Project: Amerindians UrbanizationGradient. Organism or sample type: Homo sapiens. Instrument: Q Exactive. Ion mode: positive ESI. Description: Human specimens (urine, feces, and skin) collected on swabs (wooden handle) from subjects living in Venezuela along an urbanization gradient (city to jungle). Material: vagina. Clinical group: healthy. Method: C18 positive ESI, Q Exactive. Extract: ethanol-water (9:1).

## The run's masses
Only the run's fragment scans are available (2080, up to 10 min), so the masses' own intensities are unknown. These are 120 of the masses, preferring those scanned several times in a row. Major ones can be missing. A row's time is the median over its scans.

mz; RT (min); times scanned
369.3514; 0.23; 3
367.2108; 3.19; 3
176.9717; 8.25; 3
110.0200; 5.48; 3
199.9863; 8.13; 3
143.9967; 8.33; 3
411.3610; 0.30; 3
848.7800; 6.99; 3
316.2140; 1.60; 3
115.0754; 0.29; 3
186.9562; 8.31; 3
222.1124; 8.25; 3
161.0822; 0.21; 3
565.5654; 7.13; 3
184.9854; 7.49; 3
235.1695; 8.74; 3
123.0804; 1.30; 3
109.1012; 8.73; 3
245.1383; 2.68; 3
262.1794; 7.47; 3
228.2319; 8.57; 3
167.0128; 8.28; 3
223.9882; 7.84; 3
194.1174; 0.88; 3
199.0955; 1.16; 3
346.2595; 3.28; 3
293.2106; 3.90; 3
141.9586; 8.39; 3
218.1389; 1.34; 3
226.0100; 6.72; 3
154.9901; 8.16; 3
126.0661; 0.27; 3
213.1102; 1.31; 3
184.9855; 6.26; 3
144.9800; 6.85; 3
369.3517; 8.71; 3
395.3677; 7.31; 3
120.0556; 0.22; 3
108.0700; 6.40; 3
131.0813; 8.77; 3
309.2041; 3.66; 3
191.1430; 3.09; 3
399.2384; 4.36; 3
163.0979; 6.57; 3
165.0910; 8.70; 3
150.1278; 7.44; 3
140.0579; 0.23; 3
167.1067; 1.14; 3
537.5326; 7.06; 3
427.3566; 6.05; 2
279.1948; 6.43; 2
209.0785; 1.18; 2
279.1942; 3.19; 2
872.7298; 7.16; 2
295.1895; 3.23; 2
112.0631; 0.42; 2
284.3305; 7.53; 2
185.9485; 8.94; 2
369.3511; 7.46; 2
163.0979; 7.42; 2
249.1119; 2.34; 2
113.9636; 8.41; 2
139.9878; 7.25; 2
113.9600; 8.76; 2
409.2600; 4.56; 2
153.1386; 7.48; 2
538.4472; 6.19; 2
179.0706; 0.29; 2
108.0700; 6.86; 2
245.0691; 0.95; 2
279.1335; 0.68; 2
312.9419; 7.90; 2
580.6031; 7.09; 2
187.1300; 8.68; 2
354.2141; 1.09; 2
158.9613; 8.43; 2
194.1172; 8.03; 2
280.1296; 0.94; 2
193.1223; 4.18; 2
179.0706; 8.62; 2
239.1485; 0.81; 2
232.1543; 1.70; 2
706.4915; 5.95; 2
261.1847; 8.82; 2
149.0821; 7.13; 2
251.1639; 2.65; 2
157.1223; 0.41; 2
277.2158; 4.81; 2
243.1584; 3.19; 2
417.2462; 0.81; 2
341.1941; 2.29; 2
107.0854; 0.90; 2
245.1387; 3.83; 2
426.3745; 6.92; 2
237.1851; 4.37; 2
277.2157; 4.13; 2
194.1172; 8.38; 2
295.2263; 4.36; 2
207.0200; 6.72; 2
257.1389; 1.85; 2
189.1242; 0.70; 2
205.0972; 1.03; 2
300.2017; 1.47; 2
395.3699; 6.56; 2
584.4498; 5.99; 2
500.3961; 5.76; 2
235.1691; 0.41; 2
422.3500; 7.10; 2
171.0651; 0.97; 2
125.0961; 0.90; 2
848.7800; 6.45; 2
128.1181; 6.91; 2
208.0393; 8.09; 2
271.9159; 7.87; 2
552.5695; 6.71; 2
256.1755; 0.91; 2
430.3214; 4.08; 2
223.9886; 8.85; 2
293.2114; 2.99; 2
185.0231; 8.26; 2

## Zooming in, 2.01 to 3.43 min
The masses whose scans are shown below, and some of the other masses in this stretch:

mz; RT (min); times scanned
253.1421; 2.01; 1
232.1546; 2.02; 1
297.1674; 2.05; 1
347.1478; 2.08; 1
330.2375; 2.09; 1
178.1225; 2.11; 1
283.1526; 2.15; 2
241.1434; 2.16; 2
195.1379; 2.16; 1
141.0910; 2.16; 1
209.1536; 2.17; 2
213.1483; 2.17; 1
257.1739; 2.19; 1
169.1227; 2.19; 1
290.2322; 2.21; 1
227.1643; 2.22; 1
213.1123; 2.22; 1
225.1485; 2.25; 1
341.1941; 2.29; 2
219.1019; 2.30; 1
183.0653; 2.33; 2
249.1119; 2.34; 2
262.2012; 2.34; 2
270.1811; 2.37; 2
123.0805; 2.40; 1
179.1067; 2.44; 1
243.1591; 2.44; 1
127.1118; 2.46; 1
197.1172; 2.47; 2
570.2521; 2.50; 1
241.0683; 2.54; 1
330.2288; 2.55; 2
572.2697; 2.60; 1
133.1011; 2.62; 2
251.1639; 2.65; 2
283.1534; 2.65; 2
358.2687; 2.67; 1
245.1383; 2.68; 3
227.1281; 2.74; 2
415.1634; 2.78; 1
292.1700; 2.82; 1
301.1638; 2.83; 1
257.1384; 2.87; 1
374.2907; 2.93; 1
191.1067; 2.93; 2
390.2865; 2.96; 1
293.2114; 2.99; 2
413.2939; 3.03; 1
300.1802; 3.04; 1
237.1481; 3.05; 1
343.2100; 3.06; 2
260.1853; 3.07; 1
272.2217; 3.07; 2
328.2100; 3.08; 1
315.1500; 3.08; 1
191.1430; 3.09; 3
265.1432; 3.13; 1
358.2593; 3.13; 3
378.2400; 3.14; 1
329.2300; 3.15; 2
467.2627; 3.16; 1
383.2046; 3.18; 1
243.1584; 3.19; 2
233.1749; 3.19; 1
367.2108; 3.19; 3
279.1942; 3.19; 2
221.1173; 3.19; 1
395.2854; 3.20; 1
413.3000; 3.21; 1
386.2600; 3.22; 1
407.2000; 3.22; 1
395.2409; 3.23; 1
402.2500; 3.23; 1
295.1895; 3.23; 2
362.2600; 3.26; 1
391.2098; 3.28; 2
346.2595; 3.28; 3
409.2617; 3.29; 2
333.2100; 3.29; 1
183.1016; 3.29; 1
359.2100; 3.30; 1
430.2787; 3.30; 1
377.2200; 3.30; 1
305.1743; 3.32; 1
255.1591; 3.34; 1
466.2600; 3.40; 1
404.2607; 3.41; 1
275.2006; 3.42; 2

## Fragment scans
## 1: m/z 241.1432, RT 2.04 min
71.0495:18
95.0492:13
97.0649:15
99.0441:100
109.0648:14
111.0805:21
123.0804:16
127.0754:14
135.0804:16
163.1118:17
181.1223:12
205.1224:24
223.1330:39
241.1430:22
The ion is C13H21O4+. Confidence 0.99.
Annotated peaks:
241.1430: precursor
223.1330: C13H19O3+ (H2O lost)
205.1224: C13H17O2+ (2 H2O lost)
181.1223: C11H17O2+ (C2H4O2 lost)
163.1118: C11H15O+ (C2H6O3 lost)
135.0804: C9H11O+ (C4H10O3 lost)
127.0754: C7H11O2+ (C6H10O2 lost)
111.0805: C7H11O+ (C6H10O3 lost)
109.0648: C7H9O+ (C6H12O3 lost)
99.0441: C5H7O2+ (C8H14O2 lost)
97.0649: C6H9O+ (C7H12O3 lost)
95.0492: C6H7O+ (C7H14O3 lost)
71.0495: C4H7O+ (C9H14O3 lost)
Candidates for C13H20O4 [M+H]+, with the chance of each:
tridecane-2,5,8,11-tetrone, CCC(=O)CCC(=O)CCC(=O)CCC(C)=O: 0.10
tridecane-2,5,8,12-tetrone, CC(=O)CCCC(=O)CCC(=O)CCC(C)=O: 0.06
tridecane-2,5,9,12-tetrone, CC(=O)CCC(=O)CCCC(=O)CCC(C)=O: 0.06
not listed: 0.78

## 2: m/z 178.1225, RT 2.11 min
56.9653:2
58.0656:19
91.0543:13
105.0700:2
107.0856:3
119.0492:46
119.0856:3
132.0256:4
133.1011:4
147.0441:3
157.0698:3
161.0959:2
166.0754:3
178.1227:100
The ion is C11H16NO+. Confidence 1.00.
Annotated peaks:
178.1227: precursor
161.0959: C11H13O+ (NH3 lost)
119.0856: C9H11+ (C2H5NO lost)
119.0492: C8H7O+ (C3H9N lost)
107.0856: C8H11+ (C3H5NO lost)
105.0700: C8H9+ (C3H7NO lost)
91.0543: C7H7+ (C4H9NO lost)
58.0656: C3H8N+ (C8H8O lost)
Candidates for C11H16NO [M]+, with the chance of each:
(2-formylphenyl)methyl-trimethylazanium, C[N+](C)(C)Cc1ccccc1C=O: 0.16
trimethyl(phenacyl)azanium, C[N+](C)(C)CC(=O)c1ccccc1: 0.09
(3-formylphenyl)methyl-trimethylazanium, C[N+](C)(C)Cc1cccc(C=O)c1: 0.06
not listed: 0.69

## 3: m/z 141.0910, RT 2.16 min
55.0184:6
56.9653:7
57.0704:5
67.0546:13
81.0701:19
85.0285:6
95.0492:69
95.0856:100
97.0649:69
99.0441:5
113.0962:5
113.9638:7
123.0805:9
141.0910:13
The ion is C8H13O2+. Confidence 0.99.
Annotated peaks:
141.0910: precursor
113.0962: C7H13O+ (CO lost)
99.0441: C5H7O2+ (C3H6 lost)
97.0649: C6H9O+ (C2H4O lost)
95.0856: C7H11+ (CH2O2 lost)
95.0492: C6H7O+ (C2H6O lost)
85.0285: C4H5O2+ (C4H8 lost)
81.0701: C6H9+ (C2H4O2 lost)
67.0546: C5H7+ (C3H6O2 lost)
57.0704: C4H9+ (C4H4O2 lost)
55.0184: C3H3O+ (C5H10O lost)

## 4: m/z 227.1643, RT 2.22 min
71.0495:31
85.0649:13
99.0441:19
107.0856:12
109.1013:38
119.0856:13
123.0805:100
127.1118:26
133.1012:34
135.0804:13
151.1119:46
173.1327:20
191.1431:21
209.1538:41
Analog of 7-methylidene-10-oxo-4-propan-2-ylundec-5-enoic acid (C=C(C=CC(CCC(=O)O)C(C)C)CCC(C)=O); mass difference -26.0157, -C2H2. So [M+H]+ of C13H22O3. The formula is firmer than the structure.
Annotated peaks:
209.1538: C13H21O2+ (H2O lost)
191.1431: C13H19O+ (2 H2O lost)
173.1327: C13H17+ (3 H2O lost)
151.1119: C10H15O+ (C3H8O2 lost)
127.1118: C8H15O+ (C5H8O2 lost)
119.0856: C9H11+
109.1013: C8H13+ (C5H10O3 lost)
107.0856: C8H11+ (C5H12O3 lost)
99.0441: C5H7O2+ (C8H16O lost)
85.0649: C5H9O+ (C8H14O2 lost)
71.0495: C4H7O+ (C9H16O2 lost)

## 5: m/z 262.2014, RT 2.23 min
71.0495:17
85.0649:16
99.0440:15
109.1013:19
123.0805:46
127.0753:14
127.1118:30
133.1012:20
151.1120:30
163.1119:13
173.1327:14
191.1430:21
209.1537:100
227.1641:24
C13H28NO4+; most likely C13H24O4 as [M+NH4]+. No structure assigned. Confidence 0.90.
Annotated peaks:
227.1641: C13H23O3+ (H2O + NH3 lost)
209.1537: C13H21O2+ (2 H2O + NH3 lost)
191.1430: C13H19O+
173.1327: C13H17+
163.1119: C11H15O+
151.1120: C10H15O+
127.1118: C8H15O+ (C5H13NO3 lost)
127.0753: C7H11O2+
109.1013: C8H13+
99.0440: C5H7O2+
85.0649: C5H9O+ (C8H19NO3 lost)
71.0495: C4H7O+ (C9H21NO3 lost)

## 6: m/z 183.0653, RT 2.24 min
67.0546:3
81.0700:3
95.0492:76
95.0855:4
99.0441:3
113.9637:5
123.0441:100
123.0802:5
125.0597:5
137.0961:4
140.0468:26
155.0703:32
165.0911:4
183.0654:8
C9H11O4+; most likely C9H10O4 as [M+H]+. No structure assigned. Confidence 0.96.
Annotated peaks:
183.0654: precursor
155.0703: C8H11O3+ (CO lost)
140.0468: C7H8O3+•
125.0597: C7H9O2+ (C2H2O2 lost)
123.0441: C7H7O2+ (C2H4O2 lost)
95.0492: C6H7O+ (C3H4O3 lost)
Candidates for C9H10O4 [M+H]+, with the chance of each:
Syringaldehyde, COc1cc(C=O)cc(OC)c1O: 0.29
5-hydroxy-2,4-dimethoxybenzaldehyde, COc1cc(OC)c(C=O)cc1O: 0.03
4-hydroxy-2,5-dimethoxybenzaldehyde, COc1cc(C=O)c(OC)cc1O: 0.03
not listed: 0.65

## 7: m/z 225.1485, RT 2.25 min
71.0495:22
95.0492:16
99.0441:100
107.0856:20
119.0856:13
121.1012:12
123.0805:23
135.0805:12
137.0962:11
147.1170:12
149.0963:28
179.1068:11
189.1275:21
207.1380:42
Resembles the [M+H]+ spectrum of 7-methylidene-10-oxo-4-propan-2-ylundec-5-enoic acid (C=C(C=CC(CCC(=O)O)C(C)C)CCC(C)=O, m/z 253.1798); the precursor differs by -C2H4. Ion C13H21O3+, neutral C13H20O3. The link is tentative.
Annotated peaks:
207.1380: C13H19O2+ (H2O lost)
189.1275: C13H17O+ (2 H2O lost)
179.1068: C11H15O2+ (C2H6O lost)
149.0963: C10H13O+ (C3H8O2 lost)
147.1170: C11H15+ (C2H6O3 lost)
137.0962: C9H13O+ (C4H8O2 lost)
119.0856: C9H11+ (C4H10O3 lost)
107.0856: C8H11+ (C5H10O3 lost)
99.0441: C5H7O2+ (C8H14O lost)
95.0492: C6H7O+ (C7H14O2 lost)

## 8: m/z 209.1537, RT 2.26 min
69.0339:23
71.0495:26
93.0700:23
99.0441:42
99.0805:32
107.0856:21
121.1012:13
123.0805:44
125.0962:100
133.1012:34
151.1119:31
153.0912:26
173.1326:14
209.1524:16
The ion is C13H21O2+. Confidence 1.00.
Annotated peaks:
209.1524: precursor
173.1326: C13H17+ (2 H2O lost)
153.0912: C9H13O2+ (C4H8 lost)
151.1119: C10H15O+ (C3H6O lost)
107.0856: C8H11+ (C5H10O2 lost)
99.0805: C6H11O+ (C7H10O lost)
99.0441: C5H7O2+ (C8H14 lost)
93.0700: C7H9+ (C6H12O2 lost)
71.0495: C4H7O+ (C9H14O lost)
69.0339: C4H5O+ (C9H16O lost)

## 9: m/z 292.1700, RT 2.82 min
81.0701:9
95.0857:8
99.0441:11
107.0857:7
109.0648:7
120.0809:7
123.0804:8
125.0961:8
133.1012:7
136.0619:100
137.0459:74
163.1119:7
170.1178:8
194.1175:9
Small ions: 170.1178 C9H16NO2+, 120.0809 C8H10N+, 109.0648 C7H9O+, 107.0857 C8H11+, 99.0441 C5H7O2+, 95.0857 C7H11+, 81.0701 C6H9+. No formula scored well. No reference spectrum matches.

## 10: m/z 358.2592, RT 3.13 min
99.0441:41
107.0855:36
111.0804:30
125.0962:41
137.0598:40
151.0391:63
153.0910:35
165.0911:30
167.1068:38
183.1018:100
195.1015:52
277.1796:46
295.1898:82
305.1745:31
C19H36NO5+; most likely C19H32O5 as [M+NH4]+. No structure assigned. Confidence 0.82.
Annotated peaks:
295.1898: C17H27O4+
277.1796: C17H25O3+
195.1015: C11H15O3+
183.1018: C10H15O3+ (C9H21NO2 lost)
167.1068: C10H15O2+ (C9H21NO3 lost)
165.0911: C10H13O2+
153.0910: C9H13O2+
151.0391: C8H7O3+
137.0598: C8H9O2+
111.0804: C7H11O+
107.0855: C8H11+
99.0441: C5H7O2+

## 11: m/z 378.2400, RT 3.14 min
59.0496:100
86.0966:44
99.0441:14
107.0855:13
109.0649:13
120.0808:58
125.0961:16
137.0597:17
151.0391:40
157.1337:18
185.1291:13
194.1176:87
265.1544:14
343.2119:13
Small ions: 157.1337 C8H17N2O+, 120.0808 C8H10N+, 109.0649 C7H9O+, 107.0855 C8H11+, 99.0441 C5H7O2+, 86.0966 C5H12N+, 59.0496 C3H7O+. Commonly read as 120.0808 (phenylalanine immonium), 86.0966 (leucine or isoleucine immonium), though other structures fit. Formula candidates: C18H37NO5P+, score 0.38. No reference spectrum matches.

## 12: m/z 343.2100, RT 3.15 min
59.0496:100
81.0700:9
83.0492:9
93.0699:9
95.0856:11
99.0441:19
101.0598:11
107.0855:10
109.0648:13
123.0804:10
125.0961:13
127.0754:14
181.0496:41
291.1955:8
C18H31O6+; most likely C18H30O6 as [M+H]+. No structure assigned. Confidence 0.81.
Annotated peaks:
181.0496: C9H9O4+
127.0754: C7H11O2+
109.0648: C7H9O+
107.0855: C8H11+
101.0598: C5H9O2+
99.0441: C5H7O2+
95.0856: C7H11+
93.0699: C7H9+
83.0492: C5H7O+
81.0700: C6H9+
59.0496: C3H7O+

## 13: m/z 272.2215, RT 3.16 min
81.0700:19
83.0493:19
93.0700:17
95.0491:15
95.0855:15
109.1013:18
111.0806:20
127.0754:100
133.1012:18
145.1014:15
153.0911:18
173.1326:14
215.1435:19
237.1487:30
C15H30NO3+; most likely C15H26O3 as [M+NH4]+. No structure assigned. Confidence 0.81.
Annotated peaks:
173.1326: C13H17+
145.1014: C11H13+
127.0754: C7H11O2+ (C8H19NO lost)
111.0806: C7H11O+ (C8H19NO2 lost)
109.1013: C8H13+ (C7H17NO3 lost)
95.0855: C7H11+ (C8H19NO3 lost)
95.0491: C6H7O+
93.0700: C7H9+
83.0493: C5H7O+ (C10H23NO2 lost)
81.0700: C6H9+ (C9H21NO3 lost)

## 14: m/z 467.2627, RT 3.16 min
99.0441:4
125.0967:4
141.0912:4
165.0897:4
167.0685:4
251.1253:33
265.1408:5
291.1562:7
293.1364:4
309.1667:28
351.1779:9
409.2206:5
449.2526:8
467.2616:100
Tentative composition C23H40NaO8+. A better scan would help confirm this. Confidence 0.73.
Annotated peaks:
467.2616: precursor
449.2526: C23H38NaO7+ (H2O lost)
351.1779: C17H28NaO6+ (C6H12O2 lost)
309.1667: C15H26NaO5+ (C8H14O3 lost)
293.1364: C14H22NaO5+ (C9H18O3 lost)
291.1562: C15H24NaO4+ (C8H16O4 lost)
265.1408: C13H22NaO4+
251.1253: C12H20NaO4+
167.0685: C7H12NaO3+
165.0897: C8H14NaO2+
141.0912: C8H13O2+
99.0441: C5H7O2+

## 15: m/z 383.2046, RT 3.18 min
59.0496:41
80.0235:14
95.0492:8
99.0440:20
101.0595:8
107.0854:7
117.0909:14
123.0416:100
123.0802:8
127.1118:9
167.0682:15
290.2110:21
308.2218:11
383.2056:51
C18H32NaO7+; most likely C18H32O7 as [M+Na]+. No structure assigned. Another ion of the same compound would help confirm this. Confidence 0.78.
Annotated peaks:
383.2056: precursor
167.0682: C7H12NaO3+
127.1118: C8H15O+
123.0416: C5H8NaO2+
117.0909: C6H13O2+
107.0854: C8H11+
101.0595: C5H9O2+
99.0440: C5H7O2+
95.0492: C6H7O+
59.0496: C3H7O+

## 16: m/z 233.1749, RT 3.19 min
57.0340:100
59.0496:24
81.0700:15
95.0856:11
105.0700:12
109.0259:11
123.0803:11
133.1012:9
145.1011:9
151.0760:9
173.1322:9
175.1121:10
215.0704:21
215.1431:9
Tentative composition C12H25O4+. Confidence 0.83.
Annotated peaks:
145.1011: C11H13+
105.0700: C8H9+
95.0856: C7H11+
81.0700: C6H9+
59.0496: C3H7O+ (C9H18O3 lost)
57.0340: C3H5O+ (C9H20O3 lost)
Candidates for C12H24O4 [M+H]+, with the chance of each:
10-ethenoxydecane-2,3,8-triol, C=COCCC(O)CCCCC(O)C(C)O: 0.08
CC=COC(C)COCC(C)OCC(C)O (in silico): 0.04
not listed: 0.88

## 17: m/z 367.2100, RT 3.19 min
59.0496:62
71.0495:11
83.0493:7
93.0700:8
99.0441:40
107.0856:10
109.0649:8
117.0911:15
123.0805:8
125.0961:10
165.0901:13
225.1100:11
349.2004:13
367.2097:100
Tentative composition C20H31O6+. A better scan would help confirm this. Confidence 0.76.
Annotated peaks:
367.2097: precursor
349.2004: C20H29O5+ (H2O lost)
117.0911: C6H13O2+
109.0649: C7H9O+
107.0856: C8H11+
99.0441: C5H7O2+
93.0700: C7H9+
83.0493: C5H7O+
71.0495: C4H7O+
59.0496: C3H7O+

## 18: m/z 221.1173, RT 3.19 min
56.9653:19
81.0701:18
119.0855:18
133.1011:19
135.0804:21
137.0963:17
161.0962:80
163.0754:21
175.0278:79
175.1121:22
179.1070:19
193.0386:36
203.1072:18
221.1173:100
C13H17O3+; most likely C13H16O3 as [M+H]+. No structure assigned. Confidence 0.72.
Annotated peaks:
221.1173: precursor
203.1072: C13H15O2+ (H2O lost)
179.1070: C11H15O2+ (C2H2O lost)
175.1121: C12H15O+ (CH2O2 lost)
163.0754: C10H11O2+ (C3H6O lost)
161.0962: C11H13O+ (C2H4O2 lost)
137.0963: C9H13O+ (C4H4O2 lost)
135.0804: C9H11O+ (C4H6O2 lost)
119.0855: C9H11+ (C4H6O3 lost)
81.0701: C6H9+ (C7H8O3 lost)
Candidates for C13H16O3 [M+H]+, with the chance of each:
CC(=O)C=CC12OC1(C)C=CC(=O)C2(C)C: 0.19
not listed: 0.81

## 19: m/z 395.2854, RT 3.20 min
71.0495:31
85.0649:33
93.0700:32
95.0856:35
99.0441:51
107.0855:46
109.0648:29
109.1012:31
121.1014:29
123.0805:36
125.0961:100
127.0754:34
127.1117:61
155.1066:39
Small ions: 127.0754 C7H11O2+, 109.1012 C8H13+, 109.0648 C7H9O+, 107.0855 C8H11+, 99.0441 C5H7O2+, 95.0856 C7H11+, 93.0700 C7H9+, 85.0649 C5H9O+, 71.0495 C4H7O+. No formula scored well. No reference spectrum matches.

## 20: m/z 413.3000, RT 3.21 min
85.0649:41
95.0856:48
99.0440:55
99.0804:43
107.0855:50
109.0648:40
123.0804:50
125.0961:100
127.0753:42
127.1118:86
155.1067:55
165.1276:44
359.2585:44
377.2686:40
Small ions: 165.1276 C11H17O+, 155.1067 C9H15O2+, 127.1118 C8H15O+, 109.0648 C7H9O+, 107.0855 C8H11+, 99.0804 C6H11O+, 95.0856 C7H11+, 85.0649 C5H9O+. Formula candidates: C22H41N2O5+, score 0.34. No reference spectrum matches.

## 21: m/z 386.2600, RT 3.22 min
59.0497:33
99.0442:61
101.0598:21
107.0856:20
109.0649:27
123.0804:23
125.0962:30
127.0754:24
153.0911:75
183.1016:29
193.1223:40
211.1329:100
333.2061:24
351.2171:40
Small ions: 127.0754 C7H11O2+, 109.0649 C7H9O+, 107.0856 C8H11+, 101.0598 C5H9O2+, 99.0442 C5H7O2+, 59.0497 C3H7O+. No formula scored well. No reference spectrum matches.

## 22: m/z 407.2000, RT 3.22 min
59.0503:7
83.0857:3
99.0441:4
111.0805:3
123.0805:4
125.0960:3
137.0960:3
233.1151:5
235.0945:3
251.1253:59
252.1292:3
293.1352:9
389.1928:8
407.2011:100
Small ions: 111.0805 C7H11O+, 99.0441 C5H7O2+, 83.0857 C6H11+. No formula scored well. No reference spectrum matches.

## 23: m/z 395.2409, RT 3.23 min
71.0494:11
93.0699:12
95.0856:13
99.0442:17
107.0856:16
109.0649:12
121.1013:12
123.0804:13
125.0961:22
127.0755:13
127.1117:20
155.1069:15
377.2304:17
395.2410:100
Tentative composition C22H35O6+. Confidence 0.67.
Annotated peaks:
395.2410: precursor
155.1069: C9H15O2+
127.1117: C8H15O+
127.0755: C7H11O2+
109.0649: C7H9O+
107.0856: C8H11+
99.0442: C5H7O2+
95.0856: C7H11+
93.0699: C7H9+
71.0494: C4H7O+
Candidates for C22H34O6 [M+H]+, with the chance of each:
CC1(C)OC2(CCC(C)(C3CCC(C4(C)CCC(=O)O4)O3)O2)C2(C)CCC1O2: 0.23
not listed: 0.77

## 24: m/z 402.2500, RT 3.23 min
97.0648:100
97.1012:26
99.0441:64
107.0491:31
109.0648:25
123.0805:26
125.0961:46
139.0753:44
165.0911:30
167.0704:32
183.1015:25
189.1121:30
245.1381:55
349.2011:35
C20H36NO7+; most likely C20H32O7 as [M+NH4]+. No structure assigned. Confidence 0.83.
Annotated peaks:
349.2011: C20H29O5+ (2 H2O + NH3 lost)
245.1381: C12H21O5+ (C8H15NO2 lost)
189.1121: C9H17O4+
183.1015: C10H15O3+
167.0704: C9H11O3+
165.0911: C10H13O2+
139.0753: C8H11O2+
109.0648: C7H9O+
107.0491: C7H7O+
99.0441: C5H7O2+
97.1012: C7H13+
97.0648: C6H9O+

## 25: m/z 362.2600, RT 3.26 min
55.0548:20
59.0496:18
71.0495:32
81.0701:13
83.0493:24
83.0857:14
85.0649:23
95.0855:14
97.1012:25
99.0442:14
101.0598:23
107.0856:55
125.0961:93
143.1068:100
Small ions: 143.1068 C8H15O2+, 107.0856 C8H11+, 101.0598 C5H9O2+, 99.0442 C5H7O2+, 97.1012 C7H13+, 95.0855 C7H11+, 85.0649 C5H9O+, 83.0857 C6H11+, 83.0493 C5H7O+, 81.0701 C6H9+, 71.0495 C4H7O+, 59.0496 C3H7O+, 55.0548 C4H7+. No formula scored well. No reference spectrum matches.

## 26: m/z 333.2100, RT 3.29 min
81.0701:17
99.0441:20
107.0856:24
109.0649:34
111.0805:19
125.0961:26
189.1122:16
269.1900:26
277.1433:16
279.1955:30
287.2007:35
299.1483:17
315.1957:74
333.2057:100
Small ions: 111.0805 C7H11O+, 109.0649 C7H9O+, 107.0856 C8H11+, 99.0441 C5H7O2+, 81.0701 C6H9+. No formula scored well. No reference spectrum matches.

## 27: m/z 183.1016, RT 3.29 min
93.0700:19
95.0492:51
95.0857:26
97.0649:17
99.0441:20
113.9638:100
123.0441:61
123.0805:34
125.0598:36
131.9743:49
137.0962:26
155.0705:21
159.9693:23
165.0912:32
C10H15O3+; most likely C10H14O3 as [M+H]+. No structure assigned. Confidence 0.80.
Annotated peaks:
165.0912: C10H13O2+ (H2O lost)
155.0705: C8H11O3+ (C2H4 lost)
137.0962: C9H13O+ (CH2O2 lost)
125.0598: C7H9O2+ (C3H6O lost)
123.0441: C7H7O2+ (C3H8O lost)
99.0441: C5H7O2+ (C5H8O lost)
97.0649: C6H9O+ (C4H6O2 lost)
95.0857: C7H11+ (C3H4O3 lost)
95.0492: C6H7O+ (C4H8O2 lost)
93.0700: C7H9+ (C3H6O3 lost)

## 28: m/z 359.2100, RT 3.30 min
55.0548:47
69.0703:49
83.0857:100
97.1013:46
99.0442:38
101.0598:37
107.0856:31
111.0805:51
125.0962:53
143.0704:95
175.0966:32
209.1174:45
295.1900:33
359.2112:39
Small ions: 143.0704 C7H11O3+, 111.0805 C7H11O+, 107.0856 C8H11+, 101.0598 C5H9O2+, 99.0442 C5H7O2+, 97.1013 C7H13+, 83.0857 C6H11+, 69.0703 C5H9+, 55.0548 C4H7+. No formula scored well. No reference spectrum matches.

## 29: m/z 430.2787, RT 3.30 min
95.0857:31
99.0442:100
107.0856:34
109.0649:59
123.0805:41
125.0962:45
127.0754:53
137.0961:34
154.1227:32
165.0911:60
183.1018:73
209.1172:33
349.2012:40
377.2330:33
The ion is C22H40NO7+. A better scan would help confirm this. Confidence 0.93.
Annotated peaks:
377.2330: C22H33O5+ (2 H2O + NH3 lost)
349.2012: C20H29O5+
209.1172: C12H17O3+
183.1018: C10H15O3+
165.0911: C10H13O2+
154.1227: C9H16NO+
137.0961: C9H13O+
127.0754: C7H11O2+
109.0649: C7H9O+
107.0856: C8H11+
99.0442: C5H7O2+
95.0857: C7H11+

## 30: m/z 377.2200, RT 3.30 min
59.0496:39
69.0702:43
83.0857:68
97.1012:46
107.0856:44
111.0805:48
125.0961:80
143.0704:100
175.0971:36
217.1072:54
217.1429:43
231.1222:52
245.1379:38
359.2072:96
Small ions: 143.0704 C7H11O3+, 111.0805 C7H11O+, 107.0856 C8H11+, 97.1012 C7H13+, 83.0857 C6H11+, 69.0702 C5H9+, 59.0496 C3H7O+. Formula candidates: C19H29N4O4+, score 0.29. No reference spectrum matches.

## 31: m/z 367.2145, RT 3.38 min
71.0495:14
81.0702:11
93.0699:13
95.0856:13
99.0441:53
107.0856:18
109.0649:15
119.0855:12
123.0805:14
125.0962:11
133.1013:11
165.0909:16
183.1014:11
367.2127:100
Formula candidates: C17H35O6S+, score 0.85; C20H32ClN2O2+, score 0.11. If right, neutral C17H34O6S, [M+H]+. If C17H35O6S+: assigned product ions: 183.1014 C10H15O3+, 165.0909 C10H13O2+, 119.0855 C9H11+, 109.0649 C7H9O+, 107.0856 C8H11+, 99.0441 C5H7O2+, 95.0856 C7H11+, 93.0699 C7H9+, 81.0702 C6H9+, 71.0495 C4H7O+. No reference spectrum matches.

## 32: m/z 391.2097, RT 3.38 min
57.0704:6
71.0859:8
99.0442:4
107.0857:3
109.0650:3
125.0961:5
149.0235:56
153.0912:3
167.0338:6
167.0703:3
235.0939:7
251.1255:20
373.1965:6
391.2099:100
C20H32NaO6+; most likely C20H32O6 as [M+Na]+. No structure assigned. Confidence 0.75.
Annotated peaks:
391.2099: precursor
251.1255: C12H20NaO4+ (C8H12O2 lost)
235.0939: C11H16NaO4+ (C9H16O2 lost)
167.0703: C9H11O3+
167.0338: C8H7O4+
153.0912: C9H13O2+
149.0235: C8H5O3+
109.0650: C7H9O+
107.0857: C8H11+
99.0442: C5H7O2+
71.0859: C5H11+
57.0704: C4H9+

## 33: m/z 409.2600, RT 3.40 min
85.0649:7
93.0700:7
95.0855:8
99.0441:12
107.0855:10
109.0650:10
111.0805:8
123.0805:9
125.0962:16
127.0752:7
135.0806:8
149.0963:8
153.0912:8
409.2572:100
Tentative composition C23H37O6+. The call may need more than this one scan. Confidence 0.56.
Annotated peaks:
409.2572: precursor
153.0912: C9H13O2+
149.0963: C10H13O+
135.0806: C9H11O+
127.0752: C7H11O2+
111.0805: C7H11O+
109.0650: C7H9O+
107.0855: C8H11+
99.0441: C5H7O2+
95.0855: C7H11+
93.0700: C7H9+
85.0649: C5H9O+

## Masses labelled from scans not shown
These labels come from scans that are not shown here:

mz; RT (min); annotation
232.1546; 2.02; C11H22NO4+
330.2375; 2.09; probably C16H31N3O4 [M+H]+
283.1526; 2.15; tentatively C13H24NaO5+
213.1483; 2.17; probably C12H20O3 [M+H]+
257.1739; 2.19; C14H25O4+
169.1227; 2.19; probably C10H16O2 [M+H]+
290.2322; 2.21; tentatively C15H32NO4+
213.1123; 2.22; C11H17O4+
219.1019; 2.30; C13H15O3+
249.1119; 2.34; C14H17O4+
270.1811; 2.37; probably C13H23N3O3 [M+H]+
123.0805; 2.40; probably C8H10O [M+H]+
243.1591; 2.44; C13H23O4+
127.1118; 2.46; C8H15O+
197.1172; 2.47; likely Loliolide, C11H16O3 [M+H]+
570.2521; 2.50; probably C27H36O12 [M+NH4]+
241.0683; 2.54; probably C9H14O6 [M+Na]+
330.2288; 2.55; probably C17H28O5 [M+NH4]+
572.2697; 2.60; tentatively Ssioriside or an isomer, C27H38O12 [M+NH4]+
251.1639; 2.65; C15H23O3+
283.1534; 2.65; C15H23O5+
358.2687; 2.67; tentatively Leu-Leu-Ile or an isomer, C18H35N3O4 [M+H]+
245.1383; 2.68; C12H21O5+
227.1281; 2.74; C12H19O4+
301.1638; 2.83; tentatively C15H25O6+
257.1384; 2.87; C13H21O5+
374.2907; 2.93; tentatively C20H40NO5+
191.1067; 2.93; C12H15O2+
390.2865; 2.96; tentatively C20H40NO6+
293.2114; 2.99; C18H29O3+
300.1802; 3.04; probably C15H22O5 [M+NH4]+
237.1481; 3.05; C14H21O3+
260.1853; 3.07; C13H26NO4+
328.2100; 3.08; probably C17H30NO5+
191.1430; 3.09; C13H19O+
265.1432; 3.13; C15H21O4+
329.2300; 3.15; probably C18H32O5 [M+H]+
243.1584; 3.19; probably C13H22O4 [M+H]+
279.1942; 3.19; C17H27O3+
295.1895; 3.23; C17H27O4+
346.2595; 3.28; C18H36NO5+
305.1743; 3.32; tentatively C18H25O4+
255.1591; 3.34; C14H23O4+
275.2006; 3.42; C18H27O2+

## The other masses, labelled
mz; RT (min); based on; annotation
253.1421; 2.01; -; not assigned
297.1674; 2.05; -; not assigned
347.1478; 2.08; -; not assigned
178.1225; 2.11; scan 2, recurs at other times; C11H16NO+ (perhaps background, or a peak's tail)
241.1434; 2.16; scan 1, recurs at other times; C13H21O4+ (perhaps background, or a peak's tail)
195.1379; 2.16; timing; probably [M+H-H2O]+ of the molecule that gives 213.1483 (C12H20O3)
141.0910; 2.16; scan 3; C8H13O2+
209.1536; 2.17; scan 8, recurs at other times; C13H21O2+ (perhaps background, or a peak's tail)
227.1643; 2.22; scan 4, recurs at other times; probably C13H22O3 [M+H]+ (perhaps background, or a peak's tail)
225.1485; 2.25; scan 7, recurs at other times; probably C13H20O3 [M+H]+ (perhaps background, or a peak's tail)
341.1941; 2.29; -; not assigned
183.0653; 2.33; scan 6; probably C9H10O4 [M+H]+
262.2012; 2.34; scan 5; probably C13H24O4 [M+NH4]+
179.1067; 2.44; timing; probably [M+H-H2O]+ of the molecule that gives 197.1172 (likely Loliolide)
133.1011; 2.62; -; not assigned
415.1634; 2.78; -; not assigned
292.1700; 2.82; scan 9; not assigned
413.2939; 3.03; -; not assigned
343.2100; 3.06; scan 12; probably C18H30O6 [M+H]+
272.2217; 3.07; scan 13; probably C15H26O3 [M+NH4]+
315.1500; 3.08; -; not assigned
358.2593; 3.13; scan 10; probably C19H32O5 [M+NH4]+
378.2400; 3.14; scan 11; not assigned
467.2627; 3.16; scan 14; tentatively C23H40NaO8+
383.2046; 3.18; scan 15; probably C18H32O7 [M+Na]+
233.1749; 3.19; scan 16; tentatively C12H25O4+
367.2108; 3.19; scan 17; tentatively C20H31O6+
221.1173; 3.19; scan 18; probably C13H16O3 [M+H]+
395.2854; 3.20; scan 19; not assigned
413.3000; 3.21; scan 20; not assigned
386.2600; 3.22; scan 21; not assigned
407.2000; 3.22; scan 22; not assigned
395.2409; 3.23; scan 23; tentatively C22H35O6+
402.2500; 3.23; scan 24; probably C20H32O7 [M+NH4]+
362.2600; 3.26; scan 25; not assigned
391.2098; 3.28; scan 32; probably C20H32O6 [M+Na]+
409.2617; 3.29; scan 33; tentatively C23H37O6+
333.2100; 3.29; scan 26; not assigned
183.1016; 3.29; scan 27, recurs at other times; probably C10H14O3 [M+H]+ (perhaps background, or a peak's tail)
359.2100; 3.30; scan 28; not assigned
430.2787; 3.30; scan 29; probably C22H40NO7+
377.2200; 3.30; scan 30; not assigned
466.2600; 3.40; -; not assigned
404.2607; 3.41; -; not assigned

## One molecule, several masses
- At 2.17 min, 2 masses probably come from one molecule, C12H20O3: 213.1483 [M+H]+ and 195.1379 [M+H-H2O]+.
- At 2.47 min, 2 masses probably come from one molecule, likely Loliolide (C11H16O3): 197.1172 [M+H]+ and 179.1067 [M+H-H2O]+.